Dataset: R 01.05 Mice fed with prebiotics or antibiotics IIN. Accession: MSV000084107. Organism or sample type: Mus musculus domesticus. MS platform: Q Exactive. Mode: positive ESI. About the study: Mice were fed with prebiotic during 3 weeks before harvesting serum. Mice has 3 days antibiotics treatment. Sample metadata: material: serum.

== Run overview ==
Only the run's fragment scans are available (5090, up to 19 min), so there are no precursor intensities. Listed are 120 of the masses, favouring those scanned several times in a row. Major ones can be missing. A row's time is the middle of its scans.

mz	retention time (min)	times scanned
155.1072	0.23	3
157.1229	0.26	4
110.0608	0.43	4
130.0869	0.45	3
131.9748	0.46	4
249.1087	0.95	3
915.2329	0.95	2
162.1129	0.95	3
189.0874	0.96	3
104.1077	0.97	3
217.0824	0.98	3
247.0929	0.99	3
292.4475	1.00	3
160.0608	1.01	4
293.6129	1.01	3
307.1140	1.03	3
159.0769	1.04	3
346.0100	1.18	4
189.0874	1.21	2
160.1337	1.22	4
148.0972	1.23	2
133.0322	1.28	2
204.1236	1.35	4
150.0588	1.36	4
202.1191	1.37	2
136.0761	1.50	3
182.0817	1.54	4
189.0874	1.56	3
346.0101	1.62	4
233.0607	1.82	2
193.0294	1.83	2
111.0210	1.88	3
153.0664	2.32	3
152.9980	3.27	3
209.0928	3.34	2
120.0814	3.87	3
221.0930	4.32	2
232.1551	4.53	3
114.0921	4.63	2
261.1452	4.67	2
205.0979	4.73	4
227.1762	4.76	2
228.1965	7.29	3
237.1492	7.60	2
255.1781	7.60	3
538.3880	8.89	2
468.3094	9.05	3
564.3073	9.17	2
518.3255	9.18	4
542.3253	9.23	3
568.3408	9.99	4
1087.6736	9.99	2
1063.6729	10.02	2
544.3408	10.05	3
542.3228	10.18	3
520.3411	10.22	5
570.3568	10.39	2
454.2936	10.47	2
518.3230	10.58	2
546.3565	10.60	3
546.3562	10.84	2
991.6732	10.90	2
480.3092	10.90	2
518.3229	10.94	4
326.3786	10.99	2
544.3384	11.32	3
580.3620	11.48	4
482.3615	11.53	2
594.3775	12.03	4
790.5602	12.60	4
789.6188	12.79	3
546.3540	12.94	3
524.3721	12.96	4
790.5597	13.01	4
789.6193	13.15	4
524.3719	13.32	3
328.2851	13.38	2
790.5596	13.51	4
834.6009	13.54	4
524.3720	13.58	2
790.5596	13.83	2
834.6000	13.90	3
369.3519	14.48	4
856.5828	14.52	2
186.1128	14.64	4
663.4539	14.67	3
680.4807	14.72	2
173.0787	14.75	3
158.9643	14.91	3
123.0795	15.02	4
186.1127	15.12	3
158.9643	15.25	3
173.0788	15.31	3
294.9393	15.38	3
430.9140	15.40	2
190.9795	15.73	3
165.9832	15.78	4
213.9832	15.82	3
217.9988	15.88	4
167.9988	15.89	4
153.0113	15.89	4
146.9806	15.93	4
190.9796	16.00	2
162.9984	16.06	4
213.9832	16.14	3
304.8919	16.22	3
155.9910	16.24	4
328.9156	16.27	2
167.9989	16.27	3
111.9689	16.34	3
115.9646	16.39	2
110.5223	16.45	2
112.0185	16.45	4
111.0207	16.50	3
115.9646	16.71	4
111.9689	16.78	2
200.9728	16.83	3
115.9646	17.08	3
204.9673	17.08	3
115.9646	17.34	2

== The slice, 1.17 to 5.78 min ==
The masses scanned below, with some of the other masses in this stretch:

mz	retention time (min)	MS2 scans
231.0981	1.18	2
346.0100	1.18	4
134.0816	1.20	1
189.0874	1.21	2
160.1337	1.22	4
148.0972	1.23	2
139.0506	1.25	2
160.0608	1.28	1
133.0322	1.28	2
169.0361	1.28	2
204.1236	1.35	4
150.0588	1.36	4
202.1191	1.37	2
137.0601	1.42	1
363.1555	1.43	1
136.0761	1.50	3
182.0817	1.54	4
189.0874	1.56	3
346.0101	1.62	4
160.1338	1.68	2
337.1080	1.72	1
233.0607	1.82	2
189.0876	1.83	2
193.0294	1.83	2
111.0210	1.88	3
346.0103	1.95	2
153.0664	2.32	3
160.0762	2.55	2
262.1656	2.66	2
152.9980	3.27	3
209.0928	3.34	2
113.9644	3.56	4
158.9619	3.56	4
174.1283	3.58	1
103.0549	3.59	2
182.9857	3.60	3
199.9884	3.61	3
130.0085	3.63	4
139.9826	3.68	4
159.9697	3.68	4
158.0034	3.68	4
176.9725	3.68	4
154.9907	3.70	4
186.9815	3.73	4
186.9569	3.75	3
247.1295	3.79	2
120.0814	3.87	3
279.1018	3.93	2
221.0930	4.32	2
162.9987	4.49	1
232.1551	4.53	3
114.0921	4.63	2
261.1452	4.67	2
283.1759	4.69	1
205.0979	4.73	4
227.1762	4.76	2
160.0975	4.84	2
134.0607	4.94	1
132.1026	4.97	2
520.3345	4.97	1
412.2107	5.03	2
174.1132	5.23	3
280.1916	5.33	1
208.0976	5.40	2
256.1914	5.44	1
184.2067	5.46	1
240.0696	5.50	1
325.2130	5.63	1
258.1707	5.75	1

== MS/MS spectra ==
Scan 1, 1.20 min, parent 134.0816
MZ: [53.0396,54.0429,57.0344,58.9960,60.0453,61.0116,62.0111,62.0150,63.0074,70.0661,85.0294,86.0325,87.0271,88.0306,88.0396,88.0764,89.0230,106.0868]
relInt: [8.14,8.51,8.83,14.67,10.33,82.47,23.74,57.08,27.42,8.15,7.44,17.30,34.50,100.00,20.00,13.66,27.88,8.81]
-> Likely formula C5H11NO3 ([M+H]+, ion C5H12NO3+). Some main peaks are unassigned, so the spectrum may be mixed.

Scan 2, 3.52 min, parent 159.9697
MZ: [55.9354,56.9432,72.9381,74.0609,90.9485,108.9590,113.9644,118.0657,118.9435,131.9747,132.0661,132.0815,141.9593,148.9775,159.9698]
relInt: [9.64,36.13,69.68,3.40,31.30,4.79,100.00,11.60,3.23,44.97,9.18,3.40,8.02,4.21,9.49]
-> Likely inorganic or metal-containing ion. Confidence 0.80.

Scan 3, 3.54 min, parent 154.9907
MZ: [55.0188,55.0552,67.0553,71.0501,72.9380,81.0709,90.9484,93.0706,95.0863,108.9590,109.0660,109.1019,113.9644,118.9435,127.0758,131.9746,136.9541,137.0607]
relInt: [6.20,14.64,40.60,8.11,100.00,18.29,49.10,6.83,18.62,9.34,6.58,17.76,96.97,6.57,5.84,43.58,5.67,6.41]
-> Likely iron adduct ion: FeC4H7N2O+. Confidence 0.95.

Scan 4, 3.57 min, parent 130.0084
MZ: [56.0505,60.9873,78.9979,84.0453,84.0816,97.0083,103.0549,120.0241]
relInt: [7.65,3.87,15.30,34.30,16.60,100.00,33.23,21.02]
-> Likely aluminium adduct ion: AlC3H5NO3+. Confidence 0.52.

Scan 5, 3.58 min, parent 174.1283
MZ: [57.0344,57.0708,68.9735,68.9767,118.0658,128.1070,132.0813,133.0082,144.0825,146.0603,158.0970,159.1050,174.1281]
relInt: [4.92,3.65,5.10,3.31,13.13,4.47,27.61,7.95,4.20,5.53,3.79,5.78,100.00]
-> [M+H]+ of C12H15N; best candidate, uncertain: 2,2,4-Trimethyl-1,2-dihydroquinoline, CC1=CC(C)(C)Nc2ccccc21. Confidence 0.67.
Structure candidates for C12H15N [M+H]+, most likely first: 0.67 2,2,4-Trimethyl-1,2-dihydroquinoline, CC1=CC(C)(C)Nc2ccccc21; 0.33 not listed
Peaks: 57.0708 C4H9+; 118.0658 C8H8N+; 132.0813 C9H10N+; 144.0825 C10H10N+; 158.0970 C11H12N+; 159.1050 C11H13N+•; 174.1281 precursor

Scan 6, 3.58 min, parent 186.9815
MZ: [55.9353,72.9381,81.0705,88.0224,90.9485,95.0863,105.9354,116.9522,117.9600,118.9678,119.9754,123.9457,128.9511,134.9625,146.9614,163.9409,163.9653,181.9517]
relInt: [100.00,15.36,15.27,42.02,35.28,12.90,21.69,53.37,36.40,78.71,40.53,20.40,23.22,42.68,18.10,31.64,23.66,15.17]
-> Likely inorganic or metal-containing ion. Confidence 0.80.

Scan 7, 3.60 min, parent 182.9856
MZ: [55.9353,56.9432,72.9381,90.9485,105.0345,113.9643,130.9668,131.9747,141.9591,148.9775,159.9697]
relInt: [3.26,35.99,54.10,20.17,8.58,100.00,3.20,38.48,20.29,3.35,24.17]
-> Likely inorganic or metal-containing ion. Confidence 0.80.

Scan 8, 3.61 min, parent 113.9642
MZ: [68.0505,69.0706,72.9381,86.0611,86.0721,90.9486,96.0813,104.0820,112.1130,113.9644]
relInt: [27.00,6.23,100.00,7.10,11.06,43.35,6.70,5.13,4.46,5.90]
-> Likely iron adduct ion: FeC2H4NO+. Confidence 0.97.

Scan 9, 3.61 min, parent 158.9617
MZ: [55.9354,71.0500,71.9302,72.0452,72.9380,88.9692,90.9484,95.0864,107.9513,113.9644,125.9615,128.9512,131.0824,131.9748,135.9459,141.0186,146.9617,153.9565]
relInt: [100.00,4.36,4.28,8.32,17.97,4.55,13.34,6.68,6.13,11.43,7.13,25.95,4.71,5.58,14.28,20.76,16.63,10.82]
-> Likely salt cluster ion. Confidence 0.97.

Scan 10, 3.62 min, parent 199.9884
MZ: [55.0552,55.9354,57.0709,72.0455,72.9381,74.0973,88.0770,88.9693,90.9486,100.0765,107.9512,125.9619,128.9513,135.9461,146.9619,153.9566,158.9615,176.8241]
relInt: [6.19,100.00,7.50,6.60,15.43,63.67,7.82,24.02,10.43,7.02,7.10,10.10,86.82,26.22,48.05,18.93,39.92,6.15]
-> Likely inorganic or metal-containing ion. Confidence 0.80.

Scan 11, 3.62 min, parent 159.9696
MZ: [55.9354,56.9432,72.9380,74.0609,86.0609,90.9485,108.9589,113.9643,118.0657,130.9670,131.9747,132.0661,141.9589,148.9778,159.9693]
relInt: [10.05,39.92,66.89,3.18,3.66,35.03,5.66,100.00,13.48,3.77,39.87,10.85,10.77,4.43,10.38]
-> Likely inorganic or metal-containing ion. Confidence 0.80.

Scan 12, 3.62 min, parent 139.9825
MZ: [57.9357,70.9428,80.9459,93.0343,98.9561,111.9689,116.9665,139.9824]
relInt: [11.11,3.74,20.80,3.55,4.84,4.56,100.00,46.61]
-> Likely inorganic or metal-containing ion. Confidence 0.80.

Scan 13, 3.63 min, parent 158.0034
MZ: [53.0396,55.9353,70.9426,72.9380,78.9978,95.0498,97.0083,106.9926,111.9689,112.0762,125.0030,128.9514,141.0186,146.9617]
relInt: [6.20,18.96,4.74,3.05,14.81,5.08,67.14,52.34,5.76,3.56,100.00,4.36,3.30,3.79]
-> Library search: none. Formula: undetermined. Small ions: 53.0396 C4H5+.

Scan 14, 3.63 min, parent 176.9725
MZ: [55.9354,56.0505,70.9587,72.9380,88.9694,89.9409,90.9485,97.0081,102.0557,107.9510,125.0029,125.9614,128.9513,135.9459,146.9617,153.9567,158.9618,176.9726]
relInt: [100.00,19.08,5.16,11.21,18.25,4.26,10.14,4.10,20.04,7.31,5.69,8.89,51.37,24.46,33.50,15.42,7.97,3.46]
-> Likely inorganic or metal-containing ion. Confidence 0.80.

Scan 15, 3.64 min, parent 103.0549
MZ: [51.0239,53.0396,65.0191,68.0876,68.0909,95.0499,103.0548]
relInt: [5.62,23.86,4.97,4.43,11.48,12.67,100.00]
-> Ion formula C8H7+; adduct and structure open. This scan alone may not settle the call.

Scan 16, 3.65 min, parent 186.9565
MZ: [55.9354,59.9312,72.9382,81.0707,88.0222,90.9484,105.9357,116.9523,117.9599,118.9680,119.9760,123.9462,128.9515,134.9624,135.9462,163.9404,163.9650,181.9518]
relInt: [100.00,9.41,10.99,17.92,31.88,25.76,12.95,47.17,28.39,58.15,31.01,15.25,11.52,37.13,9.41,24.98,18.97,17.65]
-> Likely inorganic or metal-containing ion. Confidence 0.80.

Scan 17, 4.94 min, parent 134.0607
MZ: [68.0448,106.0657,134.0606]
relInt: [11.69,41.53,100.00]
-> Likely formula C8H7NO ([M+H]+, ion C8H8NO+). This scan alone may not settle the call. Confidence 0.89.
Structure candidates for C8H7NO [M+H]+, most likely first: 0.39 2-Oxindole, O=C1Cc2ccccc2N1; 0.03 2,6b-dihydro-1aH-oxireno[2,3-b]indole, c1ccc2c(c1)NC1OC21; 0.03 3,3a-dihydroindol-2-one, O=C1CC2C=CC=CC2=N1; 0.55 not listed
Peaks: 106.0657 C7H8N+; 134.0606 precursor

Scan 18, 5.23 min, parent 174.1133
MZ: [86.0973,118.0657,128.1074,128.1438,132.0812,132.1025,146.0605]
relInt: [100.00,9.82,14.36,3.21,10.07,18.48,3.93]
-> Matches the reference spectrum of N-acetyl-l-leucine. Formula C8H15NO3, ion [M+H]+, structure CC(=O)NC(CC(C)C)C(=O)O. The spectrum does not separate it from N-Acetyl-D-allo-isoleucine (CCC(C)C(NC(C)=O)C(=O)O).
Peaks: 86.0973 C5H12N+; 128.1074 C7H14NO+; 132.1025 C6H14NO2+

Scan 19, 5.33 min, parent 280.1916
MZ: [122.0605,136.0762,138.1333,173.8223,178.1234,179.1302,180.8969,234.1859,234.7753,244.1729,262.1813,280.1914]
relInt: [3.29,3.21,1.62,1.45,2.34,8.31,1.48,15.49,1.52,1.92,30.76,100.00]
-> Likely formula C16H25NO3 ([M+H]+, ion C16H26NO3+). Confidence 0.98.
Peaks: 122.0605 C7H8NO+; 136.0762 C8H10NO+; 178.1234 C11H16NO+; 234.1859 C15H24NO+; 262.1813 C16H24NO2+; 280.1914 precursor

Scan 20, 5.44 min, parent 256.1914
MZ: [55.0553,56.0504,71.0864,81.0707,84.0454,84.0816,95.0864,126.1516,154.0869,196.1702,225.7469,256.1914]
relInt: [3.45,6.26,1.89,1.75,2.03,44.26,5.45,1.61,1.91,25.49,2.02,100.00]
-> Likely formula C14H25NO3 ([M+H]+, ion C14H26NO3+). Confidence 0.90.
Structure candidates for C14H25NO3 [M+H]+, most likely first: 0.24 2-[1-(2-hydroxycycloheptyl)piperidin-2-yl]acetic acid, O=C(O)CC1CCCCN1C1CCCCCC1O; 0.76 not listed
Peaks: 55.0553 C4H7+; 56.0504 C3H6N+; 71.0864 C5H11+; 84.0454 C4H6NO+; 84.0816 C5H10N+; 95.0864 C7H11+; 154.0869 C8H12NO2+; 196.1702 C12H22NO+; 256.1914 precursor

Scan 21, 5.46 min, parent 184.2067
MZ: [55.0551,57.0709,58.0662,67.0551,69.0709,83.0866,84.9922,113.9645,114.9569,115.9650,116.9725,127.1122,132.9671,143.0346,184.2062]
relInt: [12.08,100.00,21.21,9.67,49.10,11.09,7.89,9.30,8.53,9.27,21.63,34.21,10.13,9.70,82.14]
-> Likely formula C12H25N ([M+H]+, ion C12H26N+). Confidence 0.91.
Structure candidates for C12H25N [M+H]+, most likely first: 0.13 Stenusin, CCC(C)CC1CCCN(CC)C1; 0.87 not listed
Peaks: 55.0551 C4H7+; 57.0709 C4H9+; 58.0662 C3H8N+; 67.0551 C5H7+; 69.0709 C5H9+; 83.0866 C6H11+; 184.2062 precursor

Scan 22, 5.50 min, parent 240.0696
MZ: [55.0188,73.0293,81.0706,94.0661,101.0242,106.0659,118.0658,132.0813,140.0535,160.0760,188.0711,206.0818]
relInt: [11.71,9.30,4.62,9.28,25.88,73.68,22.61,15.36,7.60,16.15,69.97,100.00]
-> Likely formula C11H13NO3S ([M+H]+, ion C11H14NO3S+). Confidence 0.99. Likely class: Benzene and substituted derivatives.
Structure candidates for C11H13NO3S [M+H]+, most likely first: 0.20 O=C(O)CCC(=O)Nc1ccccc1CS (in silico); 0.80 not listed
Peaks: 55.0188 C3H3O+; 73.0293 C3H5O2+; 81.0706 C6H9+; 94.0661 C6H8N+; 101.0242 C4H5O3+; 106.0659 C7H8N+; 118.0658 C8H8N+; 132.0813 C9H10N+; 140.0535 C7H10NS+; 160.0760 C10H10NO+; 188.0711 C11H10NO2+; 206.0818 C11H12NO3+

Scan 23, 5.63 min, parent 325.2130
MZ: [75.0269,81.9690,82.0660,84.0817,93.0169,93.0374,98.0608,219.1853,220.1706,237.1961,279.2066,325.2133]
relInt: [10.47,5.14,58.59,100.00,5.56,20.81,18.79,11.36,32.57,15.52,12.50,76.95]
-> Ion formula C17H29N2O4+; adduct and structure open. Confidence 0.99.
Peaks: 82.0660 C5H8N+; 84.0817 C5H10N+; 98.0608 C5H8NO+; 220.1706 C14H22NO+; 325.2133 precursor

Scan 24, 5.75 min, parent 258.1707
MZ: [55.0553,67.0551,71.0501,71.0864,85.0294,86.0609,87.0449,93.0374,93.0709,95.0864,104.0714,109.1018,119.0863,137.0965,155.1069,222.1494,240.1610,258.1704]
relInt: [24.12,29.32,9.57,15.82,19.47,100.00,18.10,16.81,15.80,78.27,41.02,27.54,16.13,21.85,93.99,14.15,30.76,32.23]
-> Likely formula C13H23NO4 ([M+H]+, ion C13H24NO4+). Confidence 0.86.
Peaks: 55.0553 C4H7+; 67.0551 C5H7+; 71.0501 C4H7O+; 71.0864 C5H11+; 85.0294 C4H5O2+; 86.0609 C4H8NO+; 87.0449 C4H7O2+; 93.0709 C7H9+; 95.0864 C7H11+; 104.0714 C4H10NO2+; 109.1018 C8H13+; 119.0863 C9H11+; 137.0965 C9H13O+; 155.1069 C9H15O2+; 222.1494 C13H20NO2+; 240.1610 C13H22NO3+; 258.1704 precursor

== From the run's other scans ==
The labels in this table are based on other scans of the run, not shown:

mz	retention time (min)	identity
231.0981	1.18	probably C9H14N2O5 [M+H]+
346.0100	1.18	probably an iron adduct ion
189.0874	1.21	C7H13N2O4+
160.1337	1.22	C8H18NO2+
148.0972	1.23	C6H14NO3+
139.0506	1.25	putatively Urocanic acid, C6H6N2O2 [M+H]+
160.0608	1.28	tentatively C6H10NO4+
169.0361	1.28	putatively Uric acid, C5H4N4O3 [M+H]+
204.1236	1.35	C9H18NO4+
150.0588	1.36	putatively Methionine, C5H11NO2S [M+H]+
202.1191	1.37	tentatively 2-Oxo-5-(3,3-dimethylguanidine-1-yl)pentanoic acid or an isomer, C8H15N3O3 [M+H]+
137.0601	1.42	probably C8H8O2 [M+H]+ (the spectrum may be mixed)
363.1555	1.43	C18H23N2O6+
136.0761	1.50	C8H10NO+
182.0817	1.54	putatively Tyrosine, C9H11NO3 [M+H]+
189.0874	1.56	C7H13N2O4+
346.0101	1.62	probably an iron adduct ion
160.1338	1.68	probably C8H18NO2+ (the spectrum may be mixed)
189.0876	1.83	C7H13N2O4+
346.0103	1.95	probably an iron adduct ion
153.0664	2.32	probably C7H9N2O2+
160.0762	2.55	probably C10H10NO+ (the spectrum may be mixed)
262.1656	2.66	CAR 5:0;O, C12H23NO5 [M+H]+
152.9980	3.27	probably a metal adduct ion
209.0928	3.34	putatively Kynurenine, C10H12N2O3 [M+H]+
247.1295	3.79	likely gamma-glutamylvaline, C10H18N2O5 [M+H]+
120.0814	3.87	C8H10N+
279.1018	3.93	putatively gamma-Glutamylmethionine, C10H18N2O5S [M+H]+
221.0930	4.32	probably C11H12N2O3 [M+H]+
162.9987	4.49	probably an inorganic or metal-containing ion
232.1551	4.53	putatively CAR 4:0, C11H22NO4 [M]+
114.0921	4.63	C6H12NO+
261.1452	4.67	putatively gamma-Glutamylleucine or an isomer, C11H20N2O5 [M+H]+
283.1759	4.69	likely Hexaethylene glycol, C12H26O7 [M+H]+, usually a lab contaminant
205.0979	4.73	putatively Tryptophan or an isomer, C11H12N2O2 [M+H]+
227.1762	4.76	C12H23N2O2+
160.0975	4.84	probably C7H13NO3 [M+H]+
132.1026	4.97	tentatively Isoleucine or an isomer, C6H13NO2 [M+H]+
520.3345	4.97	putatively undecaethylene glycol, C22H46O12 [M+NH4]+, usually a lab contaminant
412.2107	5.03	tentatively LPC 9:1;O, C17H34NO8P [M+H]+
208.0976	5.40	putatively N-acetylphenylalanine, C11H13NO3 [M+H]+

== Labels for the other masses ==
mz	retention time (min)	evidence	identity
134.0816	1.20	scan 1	probably C5H11NO3 [M+H]+ (the spectrum may be mixed)
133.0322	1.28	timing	probably [M+H-NH3]+ of the molecule that gives 150.0588 (putatively Methionine)
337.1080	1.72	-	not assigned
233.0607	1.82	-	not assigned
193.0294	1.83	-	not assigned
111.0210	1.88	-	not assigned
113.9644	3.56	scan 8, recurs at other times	probably an iron adduct ion (perhaps background, or a peak's tail)
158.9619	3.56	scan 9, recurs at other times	probably a salt cluster ion (perhaps background, or a peak's tail)
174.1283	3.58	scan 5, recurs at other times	tentatively 2,2,4-Trimethyl-1,2-dihydroquinoline, C12H15N [M+H]+, usually a lab contaminant (perhaps background, or a peak's tail)
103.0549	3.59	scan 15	probably C8H7+
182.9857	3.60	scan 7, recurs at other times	probably an inorganic or metal-containing ion (perhaps background, or a peak's tail)
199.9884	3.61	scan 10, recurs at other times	probably an inorganic or metal-containing ion (perhaps background, or a peak's tail)
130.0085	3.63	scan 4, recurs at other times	probably an aluminium adduct ion (perhaps background, or a peak's tail)
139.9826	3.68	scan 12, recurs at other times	probably an inorganic or metal-containing ion (perhaps background, or a peak's tail)
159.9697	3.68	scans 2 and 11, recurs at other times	probably an inorganic or metal-containing ion (perhaps background, or a peak's tail)
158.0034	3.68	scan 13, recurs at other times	not assigned (perhaps background, or a peak's tail)
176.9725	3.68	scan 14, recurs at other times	probably an inorganic or metal-containing ion (perhaps background, or a peak's tail)
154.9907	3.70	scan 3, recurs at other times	probably an iron adduct ion (perhaps background, or a peak's tail)
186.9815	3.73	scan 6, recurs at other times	probably an inorganic or metal-containing ion (perhaps background, or a peak's tail)
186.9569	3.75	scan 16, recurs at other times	probably an inorganic or metal-containing ion (perhaps background, or a peak's tail)
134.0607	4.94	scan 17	probably C8H7NO [M+H]+
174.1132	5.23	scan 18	putatively N-acetyl-l-leucine or an isomer, C8H15NO3 [M+H]+
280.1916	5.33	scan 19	probably C16H25NO3 [M+H]+
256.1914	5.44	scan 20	probably C14H25NO3 [M+H]+
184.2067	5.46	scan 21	probably C12H25N [M+H]+
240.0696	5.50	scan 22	probably C11H13NO3S [M+H]+
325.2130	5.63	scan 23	C17H29N2O4+
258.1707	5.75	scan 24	probably C13H23NO4 [M+H]+

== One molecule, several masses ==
- At 1.36 min, 2 masses probably come from one molecule, putatively Methionine (C5H11NO2S): 150.0588 [M+H]+ and 133.0322 [M+H-NH3]+.